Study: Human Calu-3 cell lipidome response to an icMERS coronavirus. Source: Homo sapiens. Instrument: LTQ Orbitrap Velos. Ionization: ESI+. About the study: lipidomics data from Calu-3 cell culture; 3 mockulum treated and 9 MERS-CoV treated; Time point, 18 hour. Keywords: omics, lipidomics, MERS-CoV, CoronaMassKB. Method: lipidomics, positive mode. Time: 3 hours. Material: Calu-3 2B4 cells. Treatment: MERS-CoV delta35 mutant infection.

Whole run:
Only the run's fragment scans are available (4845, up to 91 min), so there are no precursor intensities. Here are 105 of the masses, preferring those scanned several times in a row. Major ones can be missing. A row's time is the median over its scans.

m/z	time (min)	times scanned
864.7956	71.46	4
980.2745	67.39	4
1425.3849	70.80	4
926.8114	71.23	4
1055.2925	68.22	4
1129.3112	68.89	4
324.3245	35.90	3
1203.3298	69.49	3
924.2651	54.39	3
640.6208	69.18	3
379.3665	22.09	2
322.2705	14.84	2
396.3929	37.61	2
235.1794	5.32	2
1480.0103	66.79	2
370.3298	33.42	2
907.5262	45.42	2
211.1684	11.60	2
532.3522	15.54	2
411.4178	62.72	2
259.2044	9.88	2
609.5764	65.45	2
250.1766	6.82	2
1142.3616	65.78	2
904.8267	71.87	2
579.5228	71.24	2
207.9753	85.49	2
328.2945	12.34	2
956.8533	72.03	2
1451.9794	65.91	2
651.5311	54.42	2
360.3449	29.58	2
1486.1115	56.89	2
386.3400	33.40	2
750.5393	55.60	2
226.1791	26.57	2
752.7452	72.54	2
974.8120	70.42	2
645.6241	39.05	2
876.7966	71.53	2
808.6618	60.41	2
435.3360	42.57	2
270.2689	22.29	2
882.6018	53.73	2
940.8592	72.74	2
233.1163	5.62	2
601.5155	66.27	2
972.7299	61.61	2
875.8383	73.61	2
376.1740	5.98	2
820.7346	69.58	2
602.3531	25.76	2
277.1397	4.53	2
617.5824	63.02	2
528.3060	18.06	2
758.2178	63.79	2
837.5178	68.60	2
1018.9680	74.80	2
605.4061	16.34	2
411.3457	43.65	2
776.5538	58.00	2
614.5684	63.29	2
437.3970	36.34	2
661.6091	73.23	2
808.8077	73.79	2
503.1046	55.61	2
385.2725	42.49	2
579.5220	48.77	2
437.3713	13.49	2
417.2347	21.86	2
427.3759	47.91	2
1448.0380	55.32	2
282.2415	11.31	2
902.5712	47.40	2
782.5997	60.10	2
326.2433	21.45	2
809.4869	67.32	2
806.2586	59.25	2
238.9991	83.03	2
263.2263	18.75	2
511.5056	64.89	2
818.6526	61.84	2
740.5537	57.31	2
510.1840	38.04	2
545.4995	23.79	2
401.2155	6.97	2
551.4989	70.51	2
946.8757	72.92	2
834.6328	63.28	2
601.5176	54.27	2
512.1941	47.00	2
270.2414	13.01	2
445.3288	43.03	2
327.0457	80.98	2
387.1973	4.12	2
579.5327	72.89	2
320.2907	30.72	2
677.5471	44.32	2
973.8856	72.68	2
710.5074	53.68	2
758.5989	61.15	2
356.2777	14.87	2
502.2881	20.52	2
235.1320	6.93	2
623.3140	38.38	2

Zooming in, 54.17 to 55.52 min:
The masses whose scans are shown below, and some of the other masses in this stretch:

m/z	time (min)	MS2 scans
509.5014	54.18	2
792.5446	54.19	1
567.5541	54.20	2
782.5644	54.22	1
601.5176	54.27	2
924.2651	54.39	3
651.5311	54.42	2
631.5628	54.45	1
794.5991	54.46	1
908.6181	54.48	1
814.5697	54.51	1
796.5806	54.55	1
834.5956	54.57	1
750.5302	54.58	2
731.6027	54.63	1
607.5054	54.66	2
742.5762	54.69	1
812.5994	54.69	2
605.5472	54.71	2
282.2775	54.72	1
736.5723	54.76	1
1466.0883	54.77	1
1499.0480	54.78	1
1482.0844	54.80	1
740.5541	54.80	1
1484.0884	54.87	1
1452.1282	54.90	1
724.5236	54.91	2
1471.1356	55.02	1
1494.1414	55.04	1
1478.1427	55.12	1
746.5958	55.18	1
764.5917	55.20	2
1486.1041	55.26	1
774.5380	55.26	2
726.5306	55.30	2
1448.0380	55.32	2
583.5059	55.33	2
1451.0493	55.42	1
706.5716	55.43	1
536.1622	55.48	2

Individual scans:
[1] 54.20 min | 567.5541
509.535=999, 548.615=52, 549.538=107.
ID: Reads as inorganic or metal-containing ion. Confidence 0.80.

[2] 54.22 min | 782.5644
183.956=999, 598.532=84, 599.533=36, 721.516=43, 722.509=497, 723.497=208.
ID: Tentatively the lipid PC 36:4 (C44H80NO8P, [M+H]+). A better scan would help confirm this. Confidence 0.61.
Assigned peaks: 723.497 = C41H72O8P+; 722.509 = C41H73NO7P+; 721.516 = C42H74O7P+

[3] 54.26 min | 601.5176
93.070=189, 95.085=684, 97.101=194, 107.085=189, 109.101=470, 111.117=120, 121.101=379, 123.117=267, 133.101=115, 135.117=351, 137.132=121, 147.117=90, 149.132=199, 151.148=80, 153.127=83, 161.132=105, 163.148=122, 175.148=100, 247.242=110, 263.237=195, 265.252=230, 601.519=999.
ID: Likely formula C39H70O5 ([M+H-H2O]+, ion C39H69O4+). Confidence 0.84.
Assigned peaks: 601.519 = C39H69O4+ (precursor); 265.252 = C18H33O+; 263.237 = C18H31O+; 247.242 = C18H31+; 175.148 = C13H19+; 163.148 = C12H19+; 161.132 = C12H17+; 153.127 = C10H17O+; 151.148 = C11H19+; 149.132 = C11H17+; 147.117 = C11H15+; 137.132 = C10H17+; 135.117 = C10H15+; 133.101 = C10H13+; 123.117 = C9H15+; 121.101 = C9H13+; 111.117 = C8H15+; 109.101 = C8H13+; 107.085 = C8H11+; 97.101 = C7H13+; 95.085 = C7H11+; 93.070 = C7H9+

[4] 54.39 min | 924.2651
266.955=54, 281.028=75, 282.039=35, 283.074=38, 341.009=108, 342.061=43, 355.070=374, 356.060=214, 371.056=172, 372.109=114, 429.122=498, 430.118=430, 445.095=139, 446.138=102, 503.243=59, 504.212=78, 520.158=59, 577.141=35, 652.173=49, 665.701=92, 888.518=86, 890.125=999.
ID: Reads as siloxane background ion. A better scan would help confirm this. Confidence 0.93.

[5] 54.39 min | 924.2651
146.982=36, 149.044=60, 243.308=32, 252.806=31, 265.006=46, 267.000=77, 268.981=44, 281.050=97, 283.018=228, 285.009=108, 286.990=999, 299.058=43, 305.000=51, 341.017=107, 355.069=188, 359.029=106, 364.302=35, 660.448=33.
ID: Reads as siloxane background ion. Confidence 0.95.

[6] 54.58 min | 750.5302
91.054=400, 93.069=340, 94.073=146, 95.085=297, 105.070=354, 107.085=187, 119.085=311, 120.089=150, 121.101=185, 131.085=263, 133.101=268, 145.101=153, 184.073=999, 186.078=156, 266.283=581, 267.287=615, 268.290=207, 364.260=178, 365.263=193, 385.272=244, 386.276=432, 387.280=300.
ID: By mass alone: 145.101 C11H13+, 133.101 C10H13+, 131.085 C10H11+, 121.101 C9H13+, 119.085 C9H11+, 107.085 C8H11+, 105.070 C8H9+, 95.085 C7H11+, 93.069 C7H9+, 91.054 C7H7+.

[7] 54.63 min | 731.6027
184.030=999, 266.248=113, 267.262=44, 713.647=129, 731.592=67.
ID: Composition C41H84N2O6P+; not identified further. Confidence 0.94.
Assigned peaks: 266.248 = C17H32NO+

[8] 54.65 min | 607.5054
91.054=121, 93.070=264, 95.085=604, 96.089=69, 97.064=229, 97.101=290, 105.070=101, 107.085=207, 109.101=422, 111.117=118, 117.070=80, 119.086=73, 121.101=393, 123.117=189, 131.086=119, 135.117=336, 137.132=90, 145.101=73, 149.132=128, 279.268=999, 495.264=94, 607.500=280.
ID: Ion formula probably C41H67O3+.
Assigned peaks: 279.268 = C19H35O+; 149.132 = C11H17+; 145.101 = C11H13+; 137.132 = C10H17+; 135.117 = C10H15+; 131.086 = C10H11+; 123.117 = C9H15+; 121.101 = C9H13+; 119.086 = C9H11+; 117.070 = C9H9+; 111.117 = C8H15+; 109.101 = C8H13+; 107.085 = C8H11+; 105.070 = C8H9+; 97.101 = C7H13+; 97.064 = C6H9O+; 95.085 = C7H11+; 93.070 = C7H9+; 91.054 = C7H7+

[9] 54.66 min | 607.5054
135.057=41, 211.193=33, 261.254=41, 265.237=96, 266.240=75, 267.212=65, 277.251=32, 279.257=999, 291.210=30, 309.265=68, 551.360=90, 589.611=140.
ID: Ion formula probably C41H67O3+. Much of the strong signal is not assigned to this ion.

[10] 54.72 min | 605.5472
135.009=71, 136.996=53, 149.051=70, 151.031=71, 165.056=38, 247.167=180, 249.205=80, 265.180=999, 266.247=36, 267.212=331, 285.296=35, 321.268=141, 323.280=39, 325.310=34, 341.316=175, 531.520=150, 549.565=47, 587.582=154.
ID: Composition C39H73O4+; not identified further. A better scan would help confirm this.

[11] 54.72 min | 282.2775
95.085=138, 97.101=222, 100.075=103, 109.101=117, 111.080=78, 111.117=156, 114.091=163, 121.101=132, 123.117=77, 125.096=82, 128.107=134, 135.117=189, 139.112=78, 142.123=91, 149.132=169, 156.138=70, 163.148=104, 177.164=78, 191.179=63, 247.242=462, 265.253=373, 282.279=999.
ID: Tentatively the lipid FA 18:1 amide (C18H35NO, [M+H]+). Confidence 0.61.
Assigned peaks: 282.279 = C18H36NO+ (precursor); 265.253 = C18H33O+; 247.242 = C18H31+; 156.138 = C9H18NO+; 149.132 = C11H17+; 142.123 = C8H16NO+; 139.112 = C9H15O+; 135.117 = C10H15+; 128.107 = C7H14NO+; 125.096 = C8H13O+; 123.117 = C9H15+; 121.101 = C9H13+; 114.091 = C6H12NO+; 111.117 = C8H15+; 111.080 = C7H11O+; 109.101 = C8H13+; 100.075 = C5H10NO+; 97.101 = C7H13+; 95.085 = C7H11+

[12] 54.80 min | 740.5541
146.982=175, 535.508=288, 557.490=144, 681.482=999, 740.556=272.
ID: Tentatively the lipid PC O-32:1 (C40H80NO7P, [M+Na]+). Confidence 0.55.
Assigned peaks: 740.556 = C40H80NNaO7P+ (precursor); 681.482 = C37H71NaO7P+; 535.508 = C35H67O3+; 146.982 = C2H5NaO4P+

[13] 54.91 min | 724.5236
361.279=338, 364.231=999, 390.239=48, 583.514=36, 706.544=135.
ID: Ion formula probably C41H75NO7P+. Confidence 0.79.
Assigned peaks: 390.239 = C19H37NO5P+

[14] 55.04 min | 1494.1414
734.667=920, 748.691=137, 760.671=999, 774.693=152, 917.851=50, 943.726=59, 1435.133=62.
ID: Ion formula probably C80H164N2NaO16P2+. Another ion of the same compound would help confirm this. Much of the strong signal is not assigned to this ion.

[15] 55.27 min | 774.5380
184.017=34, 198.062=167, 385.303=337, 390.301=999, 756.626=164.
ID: Ion formula probably C45H77NO7P+. A better scan would help confirm this. Confidence 0.80.
Assigned peaks: 390.301 = C24H40NO3+

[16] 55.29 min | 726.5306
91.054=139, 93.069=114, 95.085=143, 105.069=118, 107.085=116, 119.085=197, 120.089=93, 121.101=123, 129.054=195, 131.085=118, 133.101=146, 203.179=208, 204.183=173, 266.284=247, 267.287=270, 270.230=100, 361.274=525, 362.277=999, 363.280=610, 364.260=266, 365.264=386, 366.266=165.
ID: Ion formula probably C41H75NO7P+. The selected precursor is its M+2 isotope peak. Confidence 0.85.

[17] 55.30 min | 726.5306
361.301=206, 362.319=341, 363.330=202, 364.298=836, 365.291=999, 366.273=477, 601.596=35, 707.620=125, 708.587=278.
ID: Ion formula probably C41H75NO7P+. The selected precursor is its M+2 isotope peak.

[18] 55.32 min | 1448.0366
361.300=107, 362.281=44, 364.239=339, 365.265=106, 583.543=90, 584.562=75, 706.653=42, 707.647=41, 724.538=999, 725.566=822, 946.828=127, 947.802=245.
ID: Ion formula probably C82H149N2O14P2+. Another ion of the same compound would help confirm this. Much of the strong signal is not assigned to this ion.

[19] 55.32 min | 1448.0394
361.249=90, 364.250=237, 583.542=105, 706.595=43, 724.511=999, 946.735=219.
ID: Composition C82H149N2O14P2+; not identified further. Another ion of the same compound would help confirm this. Much of the strong signal is not assigned to this ion.

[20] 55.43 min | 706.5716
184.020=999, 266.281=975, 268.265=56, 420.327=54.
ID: Ion formula probably C39H81NO7P+. A better scan would help confirm this. Much of the strong signal is not assigned to this ion.

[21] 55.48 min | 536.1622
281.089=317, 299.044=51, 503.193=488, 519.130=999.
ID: Reads as siloxane background ion. A better scan would help confirm this. Confidence 0.93.

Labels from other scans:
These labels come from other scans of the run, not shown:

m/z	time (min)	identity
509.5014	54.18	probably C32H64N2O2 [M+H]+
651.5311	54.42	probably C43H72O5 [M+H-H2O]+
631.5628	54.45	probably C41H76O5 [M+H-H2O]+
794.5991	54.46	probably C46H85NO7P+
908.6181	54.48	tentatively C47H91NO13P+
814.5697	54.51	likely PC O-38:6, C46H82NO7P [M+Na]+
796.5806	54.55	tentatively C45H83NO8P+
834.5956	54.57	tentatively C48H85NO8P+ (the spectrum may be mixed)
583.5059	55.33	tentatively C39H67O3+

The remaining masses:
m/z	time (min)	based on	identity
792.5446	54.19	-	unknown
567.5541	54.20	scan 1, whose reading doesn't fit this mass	unknown
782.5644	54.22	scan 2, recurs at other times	tentatively PC 36:4, C44H80NO8P [M+H]+ (perhaps background, or a peak's tail)
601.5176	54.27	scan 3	probably C39H70O5 [M+H-H2O]+
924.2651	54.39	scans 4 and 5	probably a siloxane background ion
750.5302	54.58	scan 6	unknown
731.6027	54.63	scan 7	C41H84N2O6P+
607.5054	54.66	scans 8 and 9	tentatively C41H67O3+
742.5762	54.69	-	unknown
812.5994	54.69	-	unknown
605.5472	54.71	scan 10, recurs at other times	probably C39H73O4+ (perhaps background, or a peak's tail)
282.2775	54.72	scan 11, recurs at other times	tentatively FA 18:1 amide, C18H35NO [M+H]+, usually a lab contaminant (perhaps background, or a peak's tail)
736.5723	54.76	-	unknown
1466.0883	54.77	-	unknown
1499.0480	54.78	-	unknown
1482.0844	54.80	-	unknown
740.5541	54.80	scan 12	tentatively PC O-32:1, C40H80NO7P [M+Na]+
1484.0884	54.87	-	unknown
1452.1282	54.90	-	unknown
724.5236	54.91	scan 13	tentatively C41H75NO7P+
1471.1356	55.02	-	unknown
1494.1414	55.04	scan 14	tentatively C80H164N2NaO16P2+ (the spectrum may be mixed)
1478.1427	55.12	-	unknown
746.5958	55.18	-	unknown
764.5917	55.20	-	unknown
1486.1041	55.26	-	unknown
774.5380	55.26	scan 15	tentatively C45H77NO7P+
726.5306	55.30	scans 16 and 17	perhaps an isotope peak of C41H75NO7P+
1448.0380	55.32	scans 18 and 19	tentatively C82H149N2O14P2+ (the spectrum may be mixed)
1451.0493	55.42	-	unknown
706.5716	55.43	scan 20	tentatively C39H81NO7P+ (the spectrum may be mixed)
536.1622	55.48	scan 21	probably a siloxane background ion